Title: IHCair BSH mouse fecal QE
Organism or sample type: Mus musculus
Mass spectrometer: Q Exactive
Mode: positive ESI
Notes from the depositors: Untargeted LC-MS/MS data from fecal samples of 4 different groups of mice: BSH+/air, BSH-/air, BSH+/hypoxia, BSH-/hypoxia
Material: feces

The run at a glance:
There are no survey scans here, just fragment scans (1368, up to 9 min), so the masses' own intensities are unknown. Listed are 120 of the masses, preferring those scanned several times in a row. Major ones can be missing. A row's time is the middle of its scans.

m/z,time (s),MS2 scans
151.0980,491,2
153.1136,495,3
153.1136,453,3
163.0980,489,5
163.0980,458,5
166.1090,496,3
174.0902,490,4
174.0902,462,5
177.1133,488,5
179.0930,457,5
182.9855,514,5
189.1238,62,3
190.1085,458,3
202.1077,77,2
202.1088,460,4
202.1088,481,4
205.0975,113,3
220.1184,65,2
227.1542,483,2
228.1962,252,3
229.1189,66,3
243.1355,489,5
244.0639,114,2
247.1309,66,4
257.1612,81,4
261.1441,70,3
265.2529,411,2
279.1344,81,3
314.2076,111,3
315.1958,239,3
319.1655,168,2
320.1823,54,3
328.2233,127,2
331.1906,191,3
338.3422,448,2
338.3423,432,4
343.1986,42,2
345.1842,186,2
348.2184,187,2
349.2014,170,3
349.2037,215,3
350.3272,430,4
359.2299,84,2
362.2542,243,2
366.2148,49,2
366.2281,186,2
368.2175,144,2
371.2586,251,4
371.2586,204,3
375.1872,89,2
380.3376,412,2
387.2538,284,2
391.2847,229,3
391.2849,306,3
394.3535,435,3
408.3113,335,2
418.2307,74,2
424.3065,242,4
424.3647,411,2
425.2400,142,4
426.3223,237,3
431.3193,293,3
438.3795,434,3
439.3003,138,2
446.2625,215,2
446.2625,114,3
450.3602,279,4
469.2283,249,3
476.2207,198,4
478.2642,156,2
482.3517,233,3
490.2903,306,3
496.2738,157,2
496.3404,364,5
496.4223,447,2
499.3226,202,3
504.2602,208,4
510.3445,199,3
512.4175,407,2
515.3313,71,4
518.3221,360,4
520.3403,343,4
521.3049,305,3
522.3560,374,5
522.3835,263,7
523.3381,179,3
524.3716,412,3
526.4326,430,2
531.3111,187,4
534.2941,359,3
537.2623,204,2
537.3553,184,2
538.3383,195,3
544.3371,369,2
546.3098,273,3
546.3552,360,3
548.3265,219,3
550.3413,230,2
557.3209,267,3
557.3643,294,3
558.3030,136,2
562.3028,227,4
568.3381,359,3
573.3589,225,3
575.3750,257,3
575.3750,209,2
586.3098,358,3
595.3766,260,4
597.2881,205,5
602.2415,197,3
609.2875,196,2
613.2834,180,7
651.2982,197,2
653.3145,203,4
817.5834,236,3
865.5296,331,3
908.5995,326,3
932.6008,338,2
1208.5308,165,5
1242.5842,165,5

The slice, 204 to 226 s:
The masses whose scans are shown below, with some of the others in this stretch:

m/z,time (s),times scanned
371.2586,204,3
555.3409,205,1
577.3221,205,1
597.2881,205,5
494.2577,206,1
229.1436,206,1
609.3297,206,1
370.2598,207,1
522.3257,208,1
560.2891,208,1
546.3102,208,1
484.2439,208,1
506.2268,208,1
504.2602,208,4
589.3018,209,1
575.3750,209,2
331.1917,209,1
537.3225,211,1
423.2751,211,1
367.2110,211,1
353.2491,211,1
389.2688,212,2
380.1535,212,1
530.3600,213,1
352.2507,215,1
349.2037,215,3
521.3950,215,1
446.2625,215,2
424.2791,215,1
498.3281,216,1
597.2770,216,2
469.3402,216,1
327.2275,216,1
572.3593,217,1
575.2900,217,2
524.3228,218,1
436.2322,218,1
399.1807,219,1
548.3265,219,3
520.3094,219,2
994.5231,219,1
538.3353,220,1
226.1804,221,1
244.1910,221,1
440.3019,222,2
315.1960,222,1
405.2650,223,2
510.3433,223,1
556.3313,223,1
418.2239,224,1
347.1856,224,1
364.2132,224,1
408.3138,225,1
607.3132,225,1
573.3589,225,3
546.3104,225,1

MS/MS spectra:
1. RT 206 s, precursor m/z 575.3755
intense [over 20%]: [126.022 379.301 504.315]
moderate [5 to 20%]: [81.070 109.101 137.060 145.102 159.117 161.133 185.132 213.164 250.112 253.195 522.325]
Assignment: Tentatively CC(CCCC(C)C1CCC2C3C(O)CC4CC(O)CCC4(C)C3CC(O)C12C)C(=O)NCCS(=O)(=O)O or a related isomer (C29H51NO7S, [M+NH4]+).
Candidates for C29H51NO7S [M+NH4]+, with the chance of each: 0.14 CC(CCCC(C)C1CCC2C3C(O)CC4CC(O)CCC4(C)C3CC(O)C12C)C(=O)NCCS(=O)(=O)O | 0.03 CC(CCCC(C)C1CCC2C3C(O)CC4CC(O)CC(O)C4(C)C3CCC12C)C(=O)NCCS(=O)(=O)O | 0.83 none of these
Annotated peaks: 81.070 = C6H9+ | 109.101 = C8H13+ | 126.022 = C2H8NO3S+ | 137.060 = C8H9O2+ | 145.102 = C11H13+ | 159.117 = C12H15+ | 161.133 = C12H17+ | 185.132 = C14H17+ | 213.164 = C16H21+ | 250.112 = C10H20NO4S+ | 253.195 = C19H25+ | 504.315 = C29H46NO4S+ | 522.325 = C29H48NO5S+ (loss of 2 H2O + NH3)

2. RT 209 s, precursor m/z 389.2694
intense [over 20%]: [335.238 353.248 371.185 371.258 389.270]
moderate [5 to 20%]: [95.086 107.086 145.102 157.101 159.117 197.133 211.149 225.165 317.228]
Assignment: Ion C24H37O4+, likely [M+H-2H2O]+ of C24H40O6; structure open.
Candidates, with the chance of each: 0.11 3beta,7alpha,12alpha-Trihydroxychol-5-en-24-oic Acid, CC(CCC(=O)O)C1CCC2C3C(O)C=C4CC(O)CCC4(C)C3CC(O)C12C as [M+H-H2O]+ | 0.05 CC(CCC(=O)O)C1CCC2C3C(O)C(O)C4CC(O)CCC4(C)C3CC(O)C12C as [M+H-2H2O]+ | 0.04 CC(CCC(=O)O)C1CCC2C3C(=O)C(O)C4CC(O)CCC4(C)C3CCC12C as [M+H-H2O]+ | 0.80 none of these
Annotated peaks: 95.086 = C7H11+ | 107.086 = C8H11+ | 145.102 = C11H13+ | 157.101 = C12H13+ | 159.117 = C12H15+ | 197.133 = C15H17+ | 211.149 = C16H19+ | 225.165 = C17H21+ | 317.228 = C24H29+ | 335.238 = C24H31O+ (loss of 3 H2O) | 353.248 = C24H33O2+ (loss of 2 H2O) | 371.258 = C24H35O3+ (loss of H2O) | 389.270 = precursor

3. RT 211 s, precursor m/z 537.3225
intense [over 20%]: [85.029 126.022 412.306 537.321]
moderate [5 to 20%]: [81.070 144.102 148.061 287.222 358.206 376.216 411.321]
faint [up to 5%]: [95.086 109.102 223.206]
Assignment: Ion C25H49N2O8S+, likely [M+H]+ of C25H48N2O8S; structure open. Likely class: Fatty Acyls.
Candidates for C25H48N2O8S [M+H]+, with the chance of each: 0.22 C[N+](C)(C)CC(CC(=O)[O-])OC(=O)CCCCCCCCCCCCCCC(=O)NCCS(=O)(=O)O (in silico) | 0.78 none of these
Annotated peaks: 81.070 = C6H9+ | 85.029 = C4H5O2+ | 95.086 = C7H11+ | 109.102 = C8H13+ | 126.022 = C2H8NO3S+ | 144.102 = C7H14NO2+ | 148.061 = C5H10NO4+ | 223.206 = C15H27O+ | 287.222 = C16H31O4+ | 358.206 = C18H32NO4S+ | 376.216 = C18H34NO5S+ | 411.321 = C23H43N2O4+ | 412.306 = C23H42NO5+ | 537.321 = precursor

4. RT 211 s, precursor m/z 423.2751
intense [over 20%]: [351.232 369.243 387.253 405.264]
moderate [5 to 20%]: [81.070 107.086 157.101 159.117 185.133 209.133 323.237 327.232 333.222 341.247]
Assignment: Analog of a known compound (CCC(CO)OC(=O)CCC(C)C1CCC2C3C(=O)CC4CC(O)CCC4(C)C3CC(=O)C12C); mass difference -54.0470, -C4H6. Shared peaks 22, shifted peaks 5. Formula C24H38O6, [M+H]+. The formula is firmer than the structure.
Annotated peaks: 107.086 = C8H11+ | 157.101 = C12H13+ | 159.117 = C12H15+ | 185.133 = C14H17+ | 209.133 = C16H17+ | 323.237 = C23H31O+ | 333.222 = C24H29O+ | 341.247 = C23H33O2+ | 351.232 = C24H31O2+ | 369.243 = C24H33O3+ (loss of 3 H2O) | 387.253 = C24H35O4+ (loss of 2 H2O) | 405.264 = C24H37O5+ (loss of H2O)

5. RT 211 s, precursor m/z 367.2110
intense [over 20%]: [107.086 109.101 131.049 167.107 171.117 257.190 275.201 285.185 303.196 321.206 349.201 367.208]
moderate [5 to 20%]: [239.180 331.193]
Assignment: The ion is C20H31O6+.
Annotated peaks: 107.086 = C8H11+ | 109.101 = C8H13+ | 131.049 = C9H7O+ | 167.107 = C10H15O2+ | 171.117 = C13H15+ | 239.180 = C18H23+ | 257.190 = C18H25O+ | 275.201 = C18H27O2+ (loss of C2H4O4) | 285.185 = C19H25O2+ | 303.196 = C19H27O3+ (loss of CH2O2 + H2O) | 321.206 = C19H29O4+ (loss of CH2O2) | 349.201 = C20H29O5+ (loss of H2O) | 367.208 = precursor

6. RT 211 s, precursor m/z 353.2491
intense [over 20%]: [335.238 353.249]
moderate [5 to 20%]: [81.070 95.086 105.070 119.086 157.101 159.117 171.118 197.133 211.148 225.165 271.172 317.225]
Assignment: Ion formula probably C24H33O2+.
Annotated peaks: 81.070 = C6H9+ | 95.086 = C7H11+ | 105.070 = C8H9+ | 119.086 = C9H11+ | 157.101 = C12H13+ | 159.117 = C12H15+ | 171.118 = C13H15+ | 197.133 = C15H17+ | 211.148 = C16H19+ | 225.165 = C17H21+ | 335.238 = C24H31O+ (loss of H2O) | 353.249 = precursor

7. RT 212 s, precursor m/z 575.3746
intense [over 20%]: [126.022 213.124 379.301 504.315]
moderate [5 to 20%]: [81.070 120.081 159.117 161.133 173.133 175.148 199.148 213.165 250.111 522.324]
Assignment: Tentatively CC(CCCC(C)C1CCC2C3C(O)CC4CC(O)CCC4(C)C3CC(O)C12C)C(=O)NCCS(=O)(=O)O or a related isomer (C29H51NO7S, [M+NH4]+). Likely class: Steroids and steroid derivatives.
Candidates for C29H51NO7S [M+NH4]+, with the chance of each: 0.13 CC(CCCC(C)C1CCC2C3C(O)CC4CC(O)CCC4(C)C3CC(O)C12C)C(=O)NCCS(=O)(=O)O | 0.03 CC(CCCC(C)C1CCC2C3C(O)CC4CC(O)CC(O)C4(C)C3CCC12C)C(=O)NCCS(=O)(=O)O | 0.84 none of these
Annotated peaks: 81.070 = C6H9+ | 120.081 = C8H10N+ | 126.022 = C2H8NO3S+ | 159.117 = C12H15+ | 161.133 = C12H17+ | 173.133 = C13H17+ | 175.148 = C13H19+ | 199.148 = C15H19+ | 213.124 = C10H17N2O3+ | 213.165 = C16H21+ | 250.111 = C10H20NO4S+ | 504.315 = C29H46NO4S+ | 522.324 = C29H48NO5S+ (loss of 2 H2O + NH3)

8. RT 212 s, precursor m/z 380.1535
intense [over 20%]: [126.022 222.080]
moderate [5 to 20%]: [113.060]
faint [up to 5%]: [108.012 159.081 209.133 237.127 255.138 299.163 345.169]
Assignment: Ion formula probably C19H26NO5S+.
Annotated peaks: 113.060 = C6H9O2+ | 126.022 = C2H8NO3S+ | 159.081 = C11H11O+ | 222.080 = C8H16NO4S+

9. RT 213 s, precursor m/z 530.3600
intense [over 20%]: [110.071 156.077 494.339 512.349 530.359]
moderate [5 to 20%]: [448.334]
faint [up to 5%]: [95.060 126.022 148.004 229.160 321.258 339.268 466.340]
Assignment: Likely His-CDCA, CC(CCC(=O)NC(Cc1cnc[nH]1)C(=O)O)C1CCC2C3C(O)CC4CC(O)CCC4(C)C3CCC12C or a close isomer (C30H47N3O5, [M+H]+). Likely class: Steroids and steroid derivatives.
Annotated peaks: 110.071 = C5H8N3+ | 156.077 = C6H10N3O2+ | 321.258 = C24H33+ | 448.334 = C29H42N3O+ | 494.339 = C30H44N3O3+ (loss of 2 H2O) | 512.349 = C30H46N3O4+ (loss of H2O) | 530.359 = precursor

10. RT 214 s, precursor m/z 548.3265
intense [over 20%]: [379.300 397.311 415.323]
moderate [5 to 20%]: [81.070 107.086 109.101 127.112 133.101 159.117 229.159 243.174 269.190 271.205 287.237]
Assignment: Ion C27H50NO8S+, likely [M+NH4]+ of C27H46O8S; structure open.

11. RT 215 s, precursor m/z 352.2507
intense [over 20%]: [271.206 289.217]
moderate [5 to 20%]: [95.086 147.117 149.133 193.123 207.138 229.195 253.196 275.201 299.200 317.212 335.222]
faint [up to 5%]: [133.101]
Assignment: Ion C20H34NO4+, likely [M+NH4]+ of C20H30O4; structure open.
Annotated peaks: 95.086 = C7H11+ | 133.101 = C10H13+ | 147.117 = C11H15+ | 149.133 = C11H17+ | 193.123 = C12H17O2+ | 207.138 = C13H19O2+ | 229.195 = C17H25+ | 253.196 = C19H25+ | 271.206 = C19H27O+ | 275.201 = C18H27O2+ (loss of C2H7NO2) | 289.217 = C19H29O2+ (loss of CH5NO2) | 299.200 = C20H27O2+ (loss of 2 H2O + NH3) | 317.212 = C20H29O3+ (loss of H2O + NH3) | 335.222 = C20H31O4+ (loss of NH3)

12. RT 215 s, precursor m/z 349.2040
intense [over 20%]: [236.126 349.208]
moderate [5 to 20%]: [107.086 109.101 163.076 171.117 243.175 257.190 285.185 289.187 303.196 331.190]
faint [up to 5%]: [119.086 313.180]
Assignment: By mass alone: 171.117 C13H15+, 119.086 C9H11+, 109.101 C8H13+, 107.086 C8H11+.

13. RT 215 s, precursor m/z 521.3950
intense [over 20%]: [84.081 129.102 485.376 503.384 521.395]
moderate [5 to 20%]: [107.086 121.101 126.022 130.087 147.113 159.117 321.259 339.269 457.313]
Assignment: Ion C30H53N2O5+, likely [M+H]+ of C30H52N2O5; structure open. Likely class: Steroids and steroid derivatives.
Annotated peaks: 84.081 = C5H10N+ | 107.086 = C8H11+ | 121.101 = C9H13+ | 129.102 = C6H13N2O+ | 130.087 = C6H12NO2+ | 147.113 = C6H15N2O2+ | 159.117 = C12H15+ | 485.376 = C30H49N2O3+ (loss of 2 H2O) | 503.384 = C30H51N2O4+ (loss of H2O) | 521.395 = precursor

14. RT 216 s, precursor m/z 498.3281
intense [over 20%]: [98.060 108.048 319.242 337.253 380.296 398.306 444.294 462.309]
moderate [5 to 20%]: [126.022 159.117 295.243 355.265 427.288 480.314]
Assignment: Tentatively CC(CCC(=O)NCCS(C)=O)C1CCC2C3C(O)CC4CC(O)CCC4(C)C3CC(O)C12C (C27H47NO5S, [M+H]+). Likely class: Steroids and steroid derivatives.
Candidates for C27H47NO5S [M+H]+, with the chance of each: 0.56 CC(CCC(=O)NCCS(C)=O)C1CCC2C3C(O)CC4CC(O)CCC4(C)C3CC(O)C12C | 0.44 none of these
Annotated peaks: 98.060 = C5H8NO+ | 108.048 = C3H10NOS+ | 126.022 = C2H8NO3S+ | 159.117 = C12H15+ | 319.242 = C24H31+ | 337.253 = C24H33O+ | 355.265 = C24H35O2+ | 380.296 = C26H38NO+ | 398.306 = C26H40NO2+ | 427.288 = C24H43O4S+ (loss of C3H5NO) | 444.294 = C27H42NO2S+ (loss of 3 H2O) | 480.314 = C27H46NO4S+ (loss of H2O)

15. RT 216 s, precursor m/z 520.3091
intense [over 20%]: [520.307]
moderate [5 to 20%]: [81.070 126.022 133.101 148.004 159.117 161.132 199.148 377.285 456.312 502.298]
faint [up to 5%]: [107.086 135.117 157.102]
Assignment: Appears at about the same time as scan 14, and the two masses fit one molecule, C27H47NO5S, as [M+H]+ there and [M+Na]+ here. That would make the ion C27H47NNaO5S+.
Annotated peaks: 81.070 = C6H9+ | 107.086 = C8H11+ | 126.022 = C2H8NO3S+ | 133.101 = C10H13+ | 135.117 = C10H15+ | 148.004 = C2H7NNaO3S+ | 157.102 = C12H13+ | 159.117 = C12H15+ | 161.132 = C12H17+ | 199.148 = C15H19+ | 377.285 = C22H42NaOS+ | 502.298 = C27H45NNaO4S+ (loss of H2O) | 520.307 = precursor

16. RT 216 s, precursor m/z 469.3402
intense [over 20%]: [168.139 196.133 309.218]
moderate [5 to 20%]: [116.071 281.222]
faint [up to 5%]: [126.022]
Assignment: By mass alone: 168.139 C10H18NO+, 116.071 C5H10NO2+. Candidate ion formulas, none certain: C27H46N2NaO3+, score 0.10.

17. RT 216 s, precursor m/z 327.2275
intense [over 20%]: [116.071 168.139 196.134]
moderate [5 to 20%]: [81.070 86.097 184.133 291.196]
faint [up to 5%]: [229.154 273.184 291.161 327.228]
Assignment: Ion C17H31N2O4+, likely [M+H]+ of C17H30N2O4; structure open.
Candidates for C17H30N2O4 [M+H]+, with the chance of each: 0.07 CCCCCC(=O)NC(C(=O)N1CCCC1C(=O)O)C(C)CC (in silico) | 0.03 CCC(C)C(NC(=O)CCC(C)C)C(=O)N1CCCC1C(=O)O (in silico) | 0.90 none of these
Annotated peaks: 81.070 = C6H9+ | 86.097 = C5H12N+ | 116.071 = C5H10NO2+ | 168.139 = C10H18NO+ | 184.133 = C10H18NO2+ | 196.134 = C11H18NO2+ | 327.228 = precursor

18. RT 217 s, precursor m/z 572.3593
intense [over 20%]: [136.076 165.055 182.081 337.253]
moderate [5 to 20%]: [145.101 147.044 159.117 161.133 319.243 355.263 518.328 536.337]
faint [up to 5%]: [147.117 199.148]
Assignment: Ion C33H50NO7+, likely [M+H]+ of C33H49NO7; structure open.
Annotated peaks: 136.076 = C8H10NO+ | 145.101 = C11H13+ | 147.044 = C9H7O2+ | 147.117 = C11H15+ | 159.117 = C12H15+ | 161.133 = C12H17+ | 165.055 = C9H9O3+ | 182.081 = C9H12NO3+ | 199.148 = C15H19+ | 319.243 = C24H31+ | 337.253 = C24H33O+ | 355.263 = C24H35O2+ | 518.328 = C33H44NO4+ (loss of 3 H2O) | 536.337 = C33H46NO5+ (loss of 2 H2O)

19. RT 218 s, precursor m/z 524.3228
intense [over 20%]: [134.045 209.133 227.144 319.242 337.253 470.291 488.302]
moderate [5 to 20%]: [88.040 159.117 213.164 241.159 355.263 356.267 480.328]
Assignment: Ion C28H46NO8+, likely [M+H]+ of C28H45NO8; structure open. Likely class: Steroids and steroid derivatives.
Annotated peaks: 88.040 = C3H6NO2+ | 134.045 = C4H8NO4+ | 159.117 = C12H15+ | 209.133 = C16H17+ | 213.164 = C16H21+ | 227.144 = C16H19O+ | 241.159 = C17H21O+ | 355.263 = C24H35O2+ | 470.291 = C28H40NO5+ (loss of 3 H2O) | 488.302 = C28H42NO6+ (loss of 2 H2O)

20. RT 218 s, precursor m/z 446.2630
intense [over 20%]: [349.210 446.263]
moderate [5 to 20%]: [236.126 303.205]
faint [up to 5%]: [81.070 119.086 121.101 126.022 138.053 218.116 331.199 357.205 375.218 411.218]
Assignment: Ion C22H37N3NaO5+, likely [M+Na]+ of C22H37N3O5; structure open.
Annotated peaks: 236.126 = C11H19NNaO3+ | 303.205 = C16H28N2NaO2+ | 349.210 = C17H30N2NaO4+ (loss of C5H7NO) | 446.263 = precursor

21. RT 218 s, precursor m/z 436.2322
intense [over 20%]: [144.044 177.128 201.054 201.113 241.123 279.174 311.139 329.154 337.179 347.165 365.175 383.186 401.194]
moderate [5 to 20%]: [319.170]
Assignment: Ion formula probably C23H34NO7+. Likely class: Steroids and steroid derivatives.
Annotated peaks: 177.128 = C12H17O+ | 201.054 = C12H9O3+ | 201.113 = C10H17O4+ | 241.123 = C16H17O2+ | 279.174 = C20H23O+ | 319.170 = C22H23O2+ | 337.179 = C22H25O3+ | 347.165 = C23H23O3+ | 365.175 = C23H25O4+ | 383.186 = C23H27O5+ (loss of 2 H2O + NH3)

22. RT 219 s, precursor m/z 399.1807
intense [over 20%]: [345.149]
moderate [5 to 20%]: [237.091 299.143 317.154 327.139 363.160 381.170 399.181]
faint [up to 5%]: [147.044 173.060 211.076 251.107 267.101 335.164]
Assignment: The ion is C23H27O6+.
Annotated peaks: 237.091 = C16H13O2+ | 299.143 = C22H19O+ | 317.154 = C22H21O2+ | 327.139 = C23H19O2+ | 345.149 = C23H21O3+ (loss of 3 H2O) | 363.160 = C23H23O4+ (loss of 2 H2O) | 381.170 = C23H25O5+ (loss of H2O) | 399.181 = precursor

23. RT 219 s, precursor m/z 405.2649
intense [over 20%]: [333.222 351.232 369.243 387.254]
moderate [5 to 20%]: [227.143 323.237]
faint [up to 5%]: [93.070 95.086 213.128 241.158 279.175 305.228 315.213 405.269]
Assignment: The ion is C24H37O5+. Possibly formed in the source.
Annotated peaks: 227.143 = C16H19O+ | 241.158 = C17H21O+ | 323.237 = C23H31O+ | 333.222 = C24H29O+ | 351.232 = C24H31O2+ (loss of 3 H2O) | 369.243 = C24H33O3+ (loss of 2 H2O) | 387.254 = C24H35O4+ (loss of H2O) | 405.269 = precursor

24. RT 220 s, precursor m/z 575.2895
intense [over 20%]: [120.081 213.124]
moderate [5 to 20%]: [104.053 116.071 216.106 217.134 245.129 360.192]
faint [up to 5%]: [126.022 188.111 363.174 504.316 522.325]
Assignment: By mass alone: 120.081 C8H10N+, 116.071 C5H10NO2+. Commonly read as 120.081 (phenylalanine immonium), though other structures fit.

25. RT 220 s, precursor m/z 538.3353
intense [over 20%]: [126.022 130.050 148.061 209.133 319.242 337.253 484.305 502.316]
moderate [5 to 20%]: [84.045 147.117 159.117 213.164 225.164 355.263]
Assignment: Ion C29H48NO8+, likely [M+H]+ of C29H47NO8; structure open.
Annotated peaks: 84.045 = C4H6NO+ | 130.050 = C5H8NO3+ | 147.117 = C11H15+ | 148.061 = C5H10NO4+ | 159.117 = C12H15+ | 209.133 = C16H17+ | 213.164 = C16H21+ | 225.164 = C17H21+ | 355.263 = C24H35O2+ | 484.305 = C29H42NO5+ (loss of 3 H2O) | 502.316 = C29H44NO6+ (loss of 2 H2O)

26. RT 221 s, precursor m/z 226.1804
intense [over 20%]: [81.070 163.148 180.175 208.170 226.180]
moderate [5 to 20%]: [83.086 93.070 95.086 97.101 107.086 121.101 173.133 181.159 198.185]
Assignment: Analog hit: Brassylic acid | O=C(O)CCCCCCCCCCCC(=O)O | [M+H-H2O]+ | delta -0.9840 | +HN -O. 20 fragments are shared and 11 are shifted. That gives C13H24NO2+. Suggests O replaced by NH (such as acid to amide). The scaffold is a hypothesis.
Annotated peaks: 81.070 = C6H9+ | 83.086 = C6H11+ | 93.070 = C7H9+ | 95.086 = C7H11+ | 97.101 = C7H13+ | 107.086 = C8H11+ | 121.101 = C9H13+ | 163.148 = C12H19+ (loss of CH5NO2) | 173.133 = C13H17+ (loss of 2 H2O + NH3) | 180.175 = C12H22N+ (loss of CH2O2) | 181.159 = C12H21O+ (loss of CH3NO) | 208.170 = C13H22NO+ (loss of H2O) | 226.180 = precursor

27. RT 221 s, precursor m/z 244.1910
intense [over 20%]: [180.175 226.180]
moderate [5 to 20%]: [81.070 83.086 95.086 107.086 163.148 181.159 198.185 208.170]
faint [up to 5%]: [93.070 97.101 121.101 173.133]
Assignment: Ion C13H26NO3+, likely [M+H]+ of C13H25NO3; structure open. Likely class: Fatty Acyls.
Candidates for C13H25NO3 [M+H]+, with the chance of each: 0.21 13-amino-13-oxotridecanoic acid, NC(=O)CCCCCCCCCCCC(=O)O (in silico) | 0.79 none of these
Annotated peaks: 81.070 = C6H9+ | 83.086 = C6H11+ | 95.086 = C7H11+ | 97.101 = C7H13+ | 107.086 = C8H11+ | 121.101 = C9H13+ | 163.148 = C12H19+ | 173.133 = C13H17+ | 180.175 = C12H22N+ (loss of CH2O2 + H2O) | 181.159 = C12H21O+ (loss of CH5NO2) | 198.185 = C12H24NO+ (loss of CH2O2) | 208.170 = C13H22NO+ (loss of 2 H2O) | 226.180 = C13H24NO2+ (loss of H2O)

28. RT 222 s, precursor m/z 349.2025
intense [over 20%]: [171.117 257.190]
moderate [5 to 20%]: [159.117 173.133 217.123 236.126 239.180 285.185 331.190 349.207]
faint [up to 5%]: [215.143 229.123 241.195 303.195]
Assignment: Ion C20H29O5+, likely [M+H]+ of C20H28O5; structure open.
Candidates for C20H28O5 [M+H]+, with the chance of each: 0.30 Gibberellin A14, C=C1CC23CC1CCC2C1(C)CCC(O)C(C)(C(=O)O)C1C3C(=O)O | 0.70 none of these
Annotated peaks: 159.117 = C12H15+ | 171.117 = C13H15+ | 173.133 = C13H17+ | 217.123 = C14H17O2+ | 239.180 = C18H23+ | 257.190 = C18H25O+ (loss of C2H4O4) | 285.185 = C19H25O2+ (loss of CH2O2 + H2O) | 303.195 = C19H27O3+ (loss of CH2O2) | 331.190 = C20H27O4+ (loss of H2O)

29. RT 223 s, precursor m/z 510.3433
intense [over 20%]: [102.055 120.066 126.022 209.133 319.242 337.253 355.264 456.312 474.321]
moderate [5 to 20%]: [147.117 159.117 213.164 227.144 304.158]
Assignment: Ion C28H48NO7+, likely [M+H]+ of C28H47NO7; structure open. Likely class: Steroids and steroid derivatives.
Candidates for C28H47NO7 [M+H]+, with the chance of each: 0.04 Thr-bMCA, CC(O)C(NC(=O)CCC(C)C1CCC2C3C(O)C(O)C4CC(O)CCC4(C)C3CCC12C)C(=O)O (in silico) | 0.03 Thr-CA, CC(O)C(NC(=O)CCC(C)C1CCC2C3C(O)CC4CC(O)CCC4(C)C3CC(O)C12C)C(=O)O | 0.03 CC(CCC(=O)NC(CCO)C(=O)O)C1CCC2C3C(O)C(O)C4CC(O)CCC4(C)C3CCC12C (in silico) | 0.90 none of these
Annotated peaks: 102.055 = C4H8NO2+ | 120.066 = C4H10NO3+ | 147.117 = C11H15+ | 159.117 = C12H15+ | 209.133 = C16H17+ | 213.164 = C16H21+ | 227.144 = C16H19O+ | 456.312 = C28H42NO4+ (loss of 3 H2O) | 474.321 = C28H44NO5+ (loss of 2 H2O)

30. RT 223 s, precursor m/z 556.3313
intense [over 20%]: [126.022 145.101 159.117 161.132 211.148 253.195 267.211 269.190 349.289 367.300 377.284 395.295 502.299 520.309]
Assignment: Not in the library, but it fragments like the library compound (CC(C=CC(=O)NCCS(=O)(=O)O)C1CCC2C3C(O)C(O)C4CC(O)CCC4(C)C3CCC12C) offset by +42.0470 = +C3H6. (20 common, 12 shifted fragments) Formula C29H49NO7S, [M+H]+. Treat the relationship as a lead only.
Annotated peaks: 126.022 = C2H8NO3S+ | 145.101 = C11H13+ | 159.117 = C12H15+ | 161.132 = C12H17+ | 211.148 = C16H19+ | 253.195 = C19H25+ | 267.211 = C20H27+ | 269.190 = C19H25O+ | 349.289 = C26H37+ | 367.300 = C26H39O+ | 377.284 = C27H37O+ | 395.295 = C27H39O2+ | 502.299 = C29H44NO4S+ (loss of 3 H2O) | 520.309 = C29H46NO5S+ (loss of 2 H2O)

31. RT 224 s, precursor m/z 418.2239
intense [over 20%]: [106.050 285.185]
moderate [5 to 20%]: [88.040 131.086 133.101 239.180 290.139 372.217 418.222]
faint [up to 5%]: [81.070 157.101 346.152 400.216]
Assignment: The ion is C23H32NO6+.
Annotated peaks: 88.040 = C3H6NO2+ | 106.050 = C3H8NO3+ | 131.086 = C10H11+ | 133.101 = C10H13+ | 239.180 = C18H23+ | 285.185 = C19H25O2+ | 290.139 = C16H20NO4+ | 372.217 = C22H30NO4+ (loss of CH2O2) | 418.222 = precursor

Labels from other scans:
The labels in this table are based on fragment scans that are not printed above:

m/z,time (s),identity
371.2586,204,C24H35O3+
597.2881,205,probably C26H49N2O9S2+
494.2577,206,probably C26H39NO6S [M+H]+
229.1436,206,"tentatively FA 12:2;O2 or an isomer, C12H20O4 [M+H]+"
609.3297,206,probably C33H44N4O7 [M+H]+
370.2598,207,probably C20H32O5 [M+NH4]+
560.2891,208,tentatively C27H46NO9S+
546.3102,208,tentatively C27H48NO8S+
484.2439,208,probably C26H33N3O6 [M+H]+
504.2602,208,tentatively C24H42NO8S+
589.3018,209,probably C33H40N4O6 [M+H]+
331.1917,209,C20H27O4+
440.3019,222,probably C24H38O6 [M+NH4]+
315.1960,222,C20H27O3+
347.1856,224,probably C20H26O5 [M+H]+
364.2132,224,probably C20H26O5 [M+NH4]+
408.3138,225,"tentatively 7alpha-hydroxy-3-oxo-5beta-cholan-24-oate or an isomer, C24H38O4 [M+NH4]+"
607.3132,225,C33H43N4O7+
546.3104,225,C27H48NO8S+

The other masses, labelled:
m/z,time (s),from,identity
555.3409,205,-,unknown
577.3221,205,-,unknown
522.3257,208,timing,probably [M+H-2H2O]+ of the molecule that gives 575.3750 (C29H51NO7S)
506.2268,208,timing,probably [M+Na]+ of the molecule that gives 484.2439 (C26H33N3O6)
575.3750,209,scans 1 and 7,"tentatively CC(CCCC(C)C1CCC2C3C(O)CC4CC(O)CCC4(C)C3CC(O)C12C)C(=O)NCCS(=O)(=O)O or an isomer, C29H51NO7S [M+NH4]+"
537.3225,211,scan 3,probably C25H48N2O8S [M+H]+
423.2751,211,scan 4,probably C24H38O6 [M+H]+
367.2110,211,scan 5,C20H31O6+
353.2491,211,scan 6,tentatively C24H33O2+
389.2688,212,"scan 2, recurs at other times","probably C24H40O6 [M+H-2H2O]+ (perhaps background, or a peak's tail)"
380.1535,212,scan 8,tentatively C19H26NO5S+
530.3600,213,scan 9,"likely His-CDCA or an isomer, C30H47N3O5 [M+H]+"
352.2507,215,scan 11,probably C20H30O4 [M+NH4]+
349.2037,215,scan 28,probably C20H28O5 [M+H]+
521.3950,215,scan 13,probably C30H52N2O5 [M+H]+
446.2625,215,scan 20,probably C22H37N3O5 [M+Na]+
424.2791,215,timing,probably [M+H]+ of the molecule that gives 446.2625 (C22H37N3O5)
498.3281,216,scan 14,"tentatively CC(CCC(=O)NCCS(C)=O)C1CCC2C3C(O)CC4CC(O)CCC4(C)C3CC(O)C12C, C27H47NO5S [M+H]+"
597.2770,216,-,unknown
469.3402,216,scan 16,unknown
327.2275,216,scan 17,probably C17H30N2O4 [M+H]+
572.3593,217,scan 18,probably C33H49NO7 [M+H]+
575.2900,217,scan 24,unknown
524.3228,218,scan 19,probably C28H45NO8 [M+H]+
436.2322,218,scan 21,tentatively C23H34NO7+
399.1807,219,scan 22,C23H27O6+
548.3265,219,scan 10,probably C27H46O8S [M+NH4]+
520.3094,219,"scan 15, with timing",probably [M+Na]+ of the molecule that gives 498.3281 (C27H47NO5S)
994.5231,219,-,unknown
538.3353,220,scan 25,probably C29H47NO8 [M+H]+
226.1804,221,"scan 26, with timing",probably [M+H-H2O]+ of the molecule that gives 244.1910 (C13H25NO3)
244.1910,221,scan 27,probably C13H25NO3 [M+H]+
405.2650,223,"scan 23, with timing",probably [M+H-H2O]+ of the molecule that gives 440.3019 (C24H38O6)
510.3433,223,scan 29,probably C28H47NO7 [M+H]+
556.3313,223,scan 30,probably C29H49NO7S [M+H]+
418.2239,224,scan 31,C23H32NO6+
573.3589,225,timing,probably [M+NH4]+ of the molecule that gives 556.3313 (C29H49NO7S)

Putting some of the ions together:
- At 208 s, 2 masses probably come from one molecule, C26H33N3O6: 484.2439 [M+H]+ and 506.2268 [M+Na]+.
- At 209 s, 2 masses probably come from one molecule, tentatively CC(CCCC(C)C1CCC2C3C(O)CC4CC(O)CCC4(C)C3CC(O)C12C)C(=O)NCCS(=O)(=O)O or an isomer (C29H51NO7S): 575.3750 [M+NH4]+ and 522.3257 [M+H-2H2O]+.
- At 215 s, 2 masses probably come from one molecule, C22H37N3O5: 446.2625 [M+Na]+ and 424.2791 [M+H]+.
- At 216 s, 2 masses probably come from one molecule, tentatively CC(CCC(=O)NCCS(C)=O)C1CCC2C3C(O)CC4CC(O)CCC4(C)C3CC(O)C12C (C27H47NO5S): 498.3281 [M+H]+ and 520.3094 [M+Na]+.
- At 221 s, 2 masses probably come from one molecule, C13H25NO3: 244.1910 [M+H]+ and 226.1804 [M+H-H2O]+.
- At 222 s, 2 masses probably come from one molecule, C24H38O6: 440.3019 [M+NH4]+ and 405.2650 [M+H-H2O]+.
- At 223 s, 2 masses probably come from one molecule, C29H49NO7S: 556.3313 [M+H]+ and 573.3589 [M+NH4]+.